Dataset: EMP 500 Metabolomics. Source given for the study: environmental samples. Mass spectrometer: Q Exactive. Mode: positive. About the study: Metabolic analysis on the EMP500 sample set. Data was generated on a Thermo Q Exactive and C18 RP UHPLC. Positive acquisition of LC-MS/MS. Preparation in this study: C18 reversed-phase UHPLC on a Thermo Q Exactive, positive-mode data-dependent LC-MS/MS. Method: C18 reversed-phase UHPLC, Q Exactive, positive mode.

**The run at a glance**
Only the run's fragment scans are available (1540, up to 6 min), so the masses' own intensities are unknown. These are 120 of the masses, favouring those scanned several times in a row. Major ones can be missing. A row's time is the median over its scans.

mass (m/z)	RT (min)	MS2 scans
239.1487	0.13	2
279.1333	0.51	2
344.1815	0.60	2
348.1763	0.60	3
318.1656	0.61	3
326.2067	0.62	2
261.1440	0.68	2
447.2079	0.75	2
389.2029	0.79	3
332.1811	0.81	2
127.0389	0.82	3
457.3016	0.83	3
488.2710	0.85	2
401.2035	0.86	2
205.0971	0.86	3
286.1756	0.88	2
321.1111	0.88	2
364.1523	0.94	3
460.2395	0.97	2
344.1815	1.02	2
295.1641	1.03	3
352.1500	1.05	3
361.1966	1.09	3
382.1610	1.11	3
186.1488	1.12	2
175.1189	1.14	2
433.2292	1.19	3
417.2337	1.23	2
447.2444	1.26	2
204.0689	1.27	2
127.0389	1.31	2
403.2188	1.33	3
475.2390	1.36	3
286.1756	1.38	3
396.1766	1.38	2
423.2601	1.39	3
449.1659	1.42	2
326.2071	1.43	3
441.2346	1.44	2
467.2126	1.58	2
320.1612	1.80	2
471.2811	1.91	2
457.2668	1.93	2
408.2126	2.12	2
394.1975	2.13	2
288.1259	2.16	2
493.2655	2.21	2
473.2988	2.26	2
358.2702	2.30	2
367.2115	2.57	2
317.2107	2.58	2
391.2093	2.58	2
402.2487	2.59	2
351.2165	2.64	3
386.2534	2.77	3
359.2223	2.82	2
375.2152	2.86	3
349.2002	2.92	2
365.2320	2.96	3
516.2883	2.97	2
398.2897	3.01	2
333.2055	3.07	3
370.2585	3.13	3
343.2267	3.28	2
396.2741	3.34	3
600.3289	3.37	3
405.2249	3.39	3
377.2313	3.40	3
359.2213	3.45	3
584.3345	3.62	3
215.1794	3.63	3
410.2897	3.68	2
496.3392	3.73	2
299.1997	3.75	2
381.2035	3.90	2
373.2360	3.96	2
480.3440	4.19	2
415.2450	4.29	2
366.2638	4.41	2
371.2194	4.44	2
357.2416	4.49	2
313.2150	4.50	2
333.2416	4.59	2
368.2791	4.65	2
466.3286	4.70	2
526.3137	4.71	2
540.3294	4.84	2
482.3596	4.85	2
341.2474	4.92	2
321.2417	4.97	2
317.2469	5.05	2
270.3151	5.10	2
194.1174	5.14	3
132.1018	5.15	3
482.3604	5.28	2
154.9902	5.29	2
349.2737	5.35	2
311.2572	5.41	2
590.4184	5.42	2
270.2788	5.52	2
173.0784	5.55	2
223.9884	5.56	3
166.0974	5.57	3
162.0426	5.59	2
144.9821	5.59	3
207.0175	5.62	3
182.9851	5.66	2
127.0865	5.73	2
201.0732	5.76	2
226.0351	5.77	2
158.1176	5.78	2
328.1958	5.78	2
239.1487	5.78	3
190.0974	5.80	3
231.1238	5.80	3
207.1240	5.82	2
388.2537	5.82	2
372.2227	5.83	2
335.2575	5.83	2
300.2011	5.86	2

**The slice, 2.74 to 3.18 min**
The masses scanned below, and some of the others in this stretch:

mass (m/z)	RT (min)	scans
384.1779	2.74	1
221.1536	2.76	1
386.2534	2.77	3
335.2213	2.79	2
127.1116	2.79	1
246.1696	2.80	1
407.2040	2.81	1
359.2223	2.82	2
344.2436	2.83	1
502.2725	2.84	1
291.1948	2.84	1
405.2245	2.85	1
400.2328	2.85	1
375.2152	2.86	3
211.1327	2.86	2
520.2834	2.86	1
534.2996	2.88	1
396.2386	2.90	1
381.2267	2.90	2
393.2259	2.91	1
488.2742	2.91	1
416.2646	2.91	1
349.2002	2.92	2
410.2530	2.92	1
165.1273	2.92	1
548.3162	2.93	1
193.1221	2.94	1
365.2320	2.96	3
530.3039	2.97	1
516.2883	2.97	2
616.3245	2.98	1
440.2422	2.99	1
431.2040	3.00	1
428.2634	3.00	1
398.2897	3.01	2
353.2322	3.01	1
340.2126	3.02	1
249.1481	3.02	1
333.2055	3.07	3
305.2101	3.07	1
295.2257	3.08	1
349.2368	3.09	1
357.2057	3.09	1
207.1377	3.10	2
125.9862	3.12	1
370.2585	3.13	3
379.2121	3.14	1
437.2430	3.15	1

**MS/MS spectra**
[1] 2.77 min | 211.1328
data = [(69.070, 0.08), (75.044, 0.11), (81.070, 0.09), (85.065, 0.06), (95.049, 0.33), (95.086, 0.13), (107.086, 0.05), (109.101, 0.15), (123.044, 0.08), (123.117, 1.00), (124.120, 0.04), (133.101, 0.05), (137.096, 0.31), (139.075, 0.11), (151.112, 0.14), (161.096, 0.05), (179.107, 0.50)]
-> Composition C12H19O3+; not identified further.

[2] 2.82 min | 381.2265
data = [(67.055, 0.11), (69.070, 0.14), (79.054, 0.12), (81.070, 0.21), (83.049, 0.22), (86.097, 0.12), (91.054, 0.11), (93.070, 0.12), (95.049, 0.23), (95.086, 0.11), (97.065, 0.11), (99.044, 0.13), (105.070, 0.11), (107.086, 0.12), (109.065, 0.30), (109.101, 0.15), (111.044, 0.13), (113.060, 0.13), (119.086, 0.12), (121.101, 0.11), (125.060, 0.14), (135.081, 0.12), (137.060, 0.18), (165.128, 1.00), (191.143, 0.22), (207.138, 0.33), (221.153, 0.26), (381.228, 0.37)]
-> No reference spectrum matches. Formula: undetermined. Fragments with one fitting formula: 165.128 C11H17O+, 109.065 C7H9O+, 95.049 C6H7O+, 83.049 C5H7O+, 81.070 C6H9+.

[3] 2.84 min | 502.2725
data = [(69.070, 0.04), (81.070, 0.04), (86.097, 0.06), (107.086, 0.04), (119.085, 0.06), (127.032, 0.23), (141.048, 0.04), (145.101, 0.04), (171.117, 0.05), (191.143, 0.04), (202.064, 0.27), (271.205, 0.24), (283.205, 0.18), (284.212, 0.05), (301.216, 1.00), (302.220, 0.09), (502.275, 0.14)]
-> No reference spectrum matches. Formula candidates: C27H40N3O4S+, score 0.19. Fragments with one fitting formula: 119.085 C9H11+, 86.097 C5H12N+.

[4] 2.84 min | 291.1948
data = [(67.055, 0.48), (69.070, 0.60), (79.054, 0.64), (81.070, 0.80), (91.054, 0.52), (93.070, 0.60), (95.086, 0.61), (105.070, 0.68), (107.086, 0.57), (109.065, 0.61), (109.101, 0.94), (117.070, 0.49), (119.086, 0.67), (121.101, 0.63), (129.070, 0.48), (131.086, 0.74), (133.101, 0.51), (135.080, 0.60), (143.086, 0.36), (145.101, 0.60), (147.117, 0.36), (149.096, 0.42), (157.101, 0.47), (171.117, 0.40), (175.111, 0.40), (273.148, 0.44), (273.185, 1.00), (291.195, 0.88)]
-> Composition C18H27O3+; not identified further.

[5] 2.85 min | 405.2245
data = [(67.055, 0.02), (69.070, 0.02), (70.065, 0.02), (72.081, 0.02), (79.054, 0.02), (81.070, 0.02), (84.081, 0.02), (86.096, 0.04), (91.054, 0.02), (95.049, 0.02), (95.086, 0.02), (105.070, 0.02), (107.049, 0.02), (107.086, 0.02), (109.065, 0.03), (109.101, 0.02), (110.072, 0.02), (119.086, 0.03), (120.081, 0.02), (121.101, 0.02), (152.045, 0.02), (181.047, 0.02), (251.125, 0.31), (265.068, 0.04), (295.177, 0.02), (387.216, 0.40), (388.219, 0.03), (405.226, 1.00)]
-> C21H34NaO6+; most likely C21H34O6 as [M+Na]+. No structure assigned.

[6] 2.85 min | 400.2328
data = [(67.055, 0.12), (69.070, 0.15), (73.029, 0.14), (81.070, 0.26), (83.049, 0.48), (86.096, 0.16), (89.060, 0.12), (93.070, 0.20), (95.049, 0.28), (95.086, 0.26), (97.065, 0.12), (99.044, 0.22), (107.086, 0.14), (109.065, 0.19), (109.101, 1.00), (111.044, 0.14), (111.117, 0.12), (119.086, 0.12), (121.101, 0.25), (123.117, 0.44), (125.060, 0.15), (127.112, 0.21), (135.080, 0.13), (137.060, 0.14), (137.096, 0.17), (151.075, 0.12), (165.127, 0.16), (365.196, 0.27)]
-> Best ion formula, uncertain: C20H34NO7+.

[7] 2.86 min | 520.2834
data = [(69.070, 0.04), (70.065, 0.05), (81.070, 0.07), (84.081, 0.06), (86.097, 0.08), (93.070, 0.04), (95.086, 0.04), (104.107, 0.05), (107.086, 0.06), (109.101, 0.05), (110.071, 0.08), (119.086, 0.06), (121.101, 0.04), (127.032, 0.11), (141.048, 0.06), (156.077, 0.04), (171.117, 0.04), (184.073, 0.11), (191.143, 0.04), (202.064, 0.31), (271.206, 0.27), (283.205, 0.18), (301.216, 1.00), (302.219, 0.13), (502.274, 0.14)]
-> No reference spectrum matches. Formula candidates: C27H42N3O5S+, score 0.41. Losses from the precursor: H2O to 502.274. Fragments with one fitting formula: 119.086 C9H11+, 107.086 C8H11+, 86.097 C5H12N+, 84.081 C5H10N+, 81.070 C6H9+.

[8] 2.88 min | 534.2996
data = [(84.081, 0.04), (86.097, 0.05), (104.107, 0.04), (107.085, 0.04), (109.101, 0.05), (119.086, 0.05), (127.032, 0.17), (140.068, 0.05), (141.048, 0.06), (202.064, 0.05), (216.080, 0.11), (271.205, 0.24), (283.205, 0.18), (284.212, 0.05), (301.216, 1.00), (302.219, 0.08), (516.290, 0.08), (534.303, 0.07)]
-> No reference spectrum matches. Formula candidates: C28H44N3O5S+, score 0.40. Fragments with one fitting formula: 109.101 C8H13+.

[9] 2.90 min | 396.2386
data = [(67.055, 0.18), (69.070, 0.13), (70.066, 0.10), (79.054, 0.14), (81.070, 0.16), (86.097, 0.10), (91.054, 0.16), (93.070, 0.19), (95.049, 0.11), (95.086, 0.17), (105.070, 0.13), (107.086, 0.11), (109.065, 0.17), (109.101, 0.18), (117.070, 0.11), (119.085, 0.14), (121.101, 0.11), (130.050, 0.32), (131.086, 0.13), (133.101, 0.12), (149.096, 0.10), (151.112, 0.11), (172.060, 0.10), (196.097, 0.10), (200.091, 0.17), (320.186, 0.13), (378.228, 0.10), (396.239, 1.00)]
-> Best ion formula, uncertain: C21H34NO6+.

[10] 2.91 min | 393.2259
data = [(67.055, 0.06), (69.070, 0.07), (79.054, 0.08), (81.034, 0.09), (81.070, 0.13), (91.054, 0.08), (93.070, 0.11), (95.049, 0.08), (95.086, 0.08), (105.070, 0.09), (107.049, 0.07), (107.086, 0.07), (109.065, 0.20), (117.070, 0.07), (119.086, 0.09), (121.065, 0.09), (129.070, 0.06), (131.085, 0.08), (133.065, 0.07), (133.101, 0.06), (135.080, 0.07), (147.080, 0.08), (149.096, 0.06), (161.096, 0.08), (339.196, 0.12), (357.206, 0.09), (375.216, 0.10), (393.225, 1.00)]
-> Precursor ion composition C22H33O6+; no structure assigned.

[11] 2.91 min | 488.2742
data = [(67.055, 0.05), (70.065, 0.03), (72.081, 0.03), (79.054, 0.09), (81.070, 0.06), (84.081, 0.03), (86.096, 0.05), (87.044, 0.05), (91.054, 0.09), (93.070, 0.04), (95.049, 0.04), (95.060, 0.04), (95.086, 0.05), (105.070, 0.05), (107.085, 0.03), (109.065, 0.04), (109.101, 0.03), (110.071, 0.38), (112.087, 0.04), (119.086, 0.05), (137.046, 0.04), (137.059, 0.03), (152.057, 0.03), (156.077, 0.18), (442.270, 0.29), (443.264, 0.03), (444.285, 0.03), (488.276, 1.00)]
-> Best ion formula, uncertain: C26H38N3O6+.

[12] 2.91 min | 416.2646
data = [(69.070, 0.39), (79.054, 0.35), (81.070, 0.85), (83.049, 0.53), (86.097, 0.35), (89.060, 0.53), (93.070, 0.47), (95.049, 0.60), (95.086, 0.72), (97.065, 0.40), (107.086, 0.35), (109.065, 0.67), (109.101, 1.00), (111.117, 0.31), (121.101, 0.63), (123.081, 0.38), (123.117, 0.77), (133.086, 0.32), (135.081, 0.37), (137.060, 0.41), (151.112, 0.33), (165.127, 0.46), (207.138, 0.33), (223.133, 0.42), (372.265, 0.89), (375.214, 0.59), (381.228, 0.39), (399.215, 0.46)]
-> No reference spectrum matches. Formula: undetermined. Losses from the precursor: H2O + NH3 to 381.228. Fragments with one fitting formula: 123.117 C9H15+, 109.101 C8H13+, 109.065 C7H9O+, 95.086 C7H11+, 81.070 C6H9+.

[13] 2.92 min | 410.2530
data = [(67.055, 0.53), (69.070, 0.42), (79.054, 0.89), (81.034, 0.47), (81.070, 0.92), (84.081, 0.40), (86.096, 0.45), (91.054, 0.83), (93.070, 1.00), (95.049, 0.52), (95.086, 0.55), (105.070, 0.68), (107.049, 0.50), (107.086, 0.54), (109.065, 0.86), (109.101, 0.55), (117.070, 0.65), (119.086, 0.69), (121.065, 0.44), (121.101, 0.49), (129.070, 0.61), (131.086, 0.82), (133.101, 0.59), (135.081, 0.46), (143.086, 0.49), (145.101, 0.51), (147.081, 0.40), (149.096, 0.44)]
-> Composition C22H36NO6+; not identified further.

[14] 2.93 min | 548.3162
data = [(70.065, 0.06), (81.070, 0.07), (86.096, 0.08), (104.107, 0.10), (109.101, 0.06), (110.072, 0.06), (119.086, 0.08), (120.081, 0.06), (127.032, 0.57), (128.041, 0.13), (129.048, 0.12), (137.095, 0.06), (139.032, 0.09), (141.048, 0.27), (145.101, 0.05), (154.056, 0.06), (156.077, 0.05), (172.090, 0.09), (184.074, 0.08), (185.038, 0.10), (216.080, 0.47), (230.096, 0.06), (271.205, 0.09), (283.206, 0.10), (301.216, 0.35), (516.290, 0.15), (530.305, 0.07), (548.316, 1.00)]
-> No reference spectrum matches. Formula candidates: C29H46N3O5S+, score 0.08. Losses from the precursor: H2O to 530.305, CH4O to 516.290. Fragments with one fitting formula: 119.086 C9H11+, 104.107 C5H14NO+, 86.096 C5H12N+, 81.070 C6H9+, 70.065 C4H8N+. Possible markers: 104.107 (choline).

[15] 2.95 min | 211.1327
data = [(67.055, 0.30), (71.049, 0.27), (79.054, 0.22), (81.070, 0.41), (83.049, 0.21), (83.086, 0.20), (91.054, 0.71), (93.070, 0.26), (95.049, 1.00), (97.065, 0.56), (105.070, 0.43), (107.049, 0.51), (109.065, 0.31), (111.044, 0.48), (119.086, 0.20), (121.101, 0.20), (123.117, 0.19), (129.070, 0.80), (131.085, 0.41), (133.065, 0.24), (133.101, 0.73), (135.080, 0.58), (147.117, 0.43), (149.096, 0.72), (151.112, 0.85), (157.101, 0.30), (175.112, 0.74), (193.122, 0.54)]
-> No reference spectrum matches. Formula: undetermined. Losses from the precursor: H2O to 193.122, 2 H2O to 175.112, C2H4O2 to 151.112, CH2O2 + H2O to 147.117. Fragments with one fitting formula: 151.112 C10H15O+, 149.096 C10H13O+, 133.101 C10H13+, 95.049 C6H7O+, 91.054 C7H7+. Possible markers: 91.054 (benzyl or tropylium).

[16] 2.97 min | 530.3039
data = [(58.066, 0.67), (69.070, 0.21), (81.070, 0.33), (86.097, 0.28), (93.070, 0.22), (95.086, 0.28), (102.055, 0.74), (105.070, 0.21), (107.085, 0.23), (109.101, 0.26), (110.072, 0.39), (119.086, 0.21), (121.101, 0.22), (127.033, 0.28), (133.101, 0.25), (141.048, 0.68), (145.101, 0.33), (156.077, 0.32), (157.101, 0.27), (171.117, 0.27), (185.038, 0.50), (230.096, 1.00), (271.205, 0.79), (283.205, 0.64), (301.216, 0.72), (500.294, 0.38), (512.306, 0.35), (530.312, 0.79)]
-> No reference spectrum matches. Formula candidates: C29H44N3O4S+, score 0.16. Losses from the precursor: CH2O to 500.294. Fragments with one fitting formula: 145.101 C11H13+, 102.055 C4H8NO2+, 95.086 C7H11+, 81.070 C6H9+, 58.066 C3H8N+.

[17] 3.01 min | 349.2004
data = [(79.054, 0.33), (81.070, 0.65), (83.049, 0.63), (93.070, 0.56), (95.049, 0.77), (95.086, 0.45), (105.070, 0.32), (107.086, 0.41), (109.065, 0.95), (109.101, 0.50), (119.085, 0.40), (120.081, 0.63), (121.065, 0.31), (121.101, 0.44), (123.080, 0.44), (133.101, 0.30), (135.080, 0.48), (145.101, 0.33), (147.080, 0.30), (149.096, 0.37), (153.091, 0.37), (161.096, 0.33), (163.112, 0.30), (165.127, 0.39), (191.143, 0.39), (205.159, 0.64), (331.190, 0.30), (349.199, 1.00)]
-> The ion is best explained as C20H29O5+.

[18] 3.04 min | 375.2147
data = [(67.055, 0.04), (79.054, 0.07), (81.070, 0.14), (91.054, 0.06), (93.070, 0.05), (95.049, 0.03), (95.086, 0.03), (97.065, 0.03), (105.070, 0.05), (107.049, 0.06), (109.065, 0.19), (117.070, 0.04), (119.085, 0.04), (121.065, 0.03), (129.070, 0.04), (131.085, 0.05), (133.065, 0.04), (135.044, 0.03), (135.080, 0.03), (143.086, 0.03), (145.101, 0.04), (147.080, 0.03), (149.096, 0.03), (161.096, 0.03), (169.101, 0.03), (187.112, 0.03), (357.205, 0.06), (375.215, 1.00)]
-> Composition C20H32NaO5+; not identified further. This ion alone may not settle the call.

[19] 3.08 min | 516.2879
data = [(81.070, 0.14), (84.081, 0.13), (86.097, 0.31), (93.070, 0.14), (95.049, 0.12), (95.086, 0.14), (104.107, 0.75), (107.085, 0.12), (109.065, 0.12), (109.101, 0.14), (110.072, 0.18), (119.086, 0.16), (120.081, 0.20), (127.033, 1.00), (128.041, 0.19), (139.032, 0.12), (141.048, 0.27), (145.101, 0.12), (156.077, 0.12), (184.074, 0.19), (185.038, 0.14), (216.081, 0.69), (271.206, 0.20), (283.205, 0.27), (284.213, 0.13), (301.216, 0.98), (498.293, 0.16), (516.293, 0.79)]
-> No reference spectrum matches. Formula candidates: C28H42N3O4S+, score 0.14. Fragments with one fitting formula: 120.081 C8H10N+, 119.086 C9H11+, 104.107 C5H14NO+, 95.086 C7H11+, 86.097 C5H12N+. Possible markers: 120.081 (phenylalanine immonium), 104.107 (choline).

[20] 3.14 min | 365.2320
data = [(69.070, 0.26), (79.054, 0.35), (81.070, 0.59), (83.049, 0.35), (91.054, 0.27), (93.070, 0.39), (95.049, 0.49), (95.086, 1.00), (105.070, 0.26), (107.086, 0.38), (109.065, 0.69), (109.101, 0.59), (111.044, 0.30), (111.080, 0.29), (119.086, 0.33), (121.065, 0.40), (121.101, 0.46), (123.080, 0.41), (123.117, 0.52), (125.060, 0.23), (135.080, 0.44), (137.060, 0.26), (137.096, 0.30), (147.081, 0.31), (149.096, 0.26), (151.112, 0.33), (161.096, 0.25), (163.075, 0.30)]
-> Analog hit: 5-(1,2,4a,5-tetramethyl-7-oxo-3,4,8,8a-tetrahydro-2H-naphthalen-1-yl)-3-methylpentanoic acid | CC1=CC(=O)CC2C1(C)CCC(C)C2(C)CCC(C)CC(=O)O | [M+H]+ | delta +43.9898 | +CO2. (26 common, 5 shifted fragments) Ion C21H33O5+, neutral C21H32O5. The link is tentative.

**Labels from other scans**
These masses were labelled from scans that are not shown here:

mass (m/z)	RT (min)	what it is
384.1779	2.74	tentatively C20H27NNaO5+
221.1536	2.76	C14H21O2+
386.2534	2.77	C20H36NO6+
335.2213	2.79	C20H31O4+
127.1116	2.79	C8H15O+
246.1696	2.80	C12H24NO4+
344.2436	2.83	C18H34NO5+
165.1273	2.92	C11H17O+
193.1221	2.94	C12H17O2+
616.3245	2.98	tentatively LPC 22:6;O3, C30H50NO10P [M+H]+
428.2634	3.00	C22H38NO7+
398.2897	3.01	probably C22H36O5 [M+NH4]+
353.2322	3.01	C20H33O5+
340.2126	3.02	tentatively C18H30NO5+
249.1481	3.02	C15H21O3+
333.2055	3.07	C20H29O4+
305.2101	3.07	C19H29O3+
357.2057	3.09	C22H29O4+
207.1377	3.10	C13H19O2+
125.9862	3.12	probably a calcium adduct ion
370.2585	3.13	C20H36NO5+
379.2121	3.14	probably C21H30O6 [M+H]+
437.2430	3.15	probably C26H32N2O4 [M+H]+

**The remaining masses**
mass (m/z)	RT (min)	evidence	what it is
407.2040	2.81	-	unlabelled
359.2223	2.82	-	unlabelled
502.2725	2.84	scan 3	unlabelled
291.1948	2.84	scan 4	C18H27O3+
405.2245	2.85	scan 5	probably C21H34O6 [M+Na]+
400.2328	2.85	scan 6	tentatively C20H34NO7+
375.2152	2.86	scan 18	probably C20H32NaO5+
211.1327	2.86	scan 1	C12H19O3+
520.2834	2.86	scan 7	unlabelled
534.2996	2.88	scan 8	unlabelled
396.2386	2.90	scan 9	tentatively C21H34NO6+
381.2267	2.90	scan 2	unlabelled
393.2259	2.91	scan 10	C22H33O6+
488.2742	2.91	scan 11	tentatively C26H38N3O6+
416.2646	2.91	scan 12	unlabelled
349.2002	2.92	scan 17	C20H29O5+
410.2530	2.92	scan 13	C22H36NO6+
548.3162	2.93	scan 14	unlabelled
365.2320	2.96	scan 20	probably C21H32O5 [M+H]+
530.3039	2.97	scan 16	unlabelled
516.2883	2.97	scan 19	unlabelled
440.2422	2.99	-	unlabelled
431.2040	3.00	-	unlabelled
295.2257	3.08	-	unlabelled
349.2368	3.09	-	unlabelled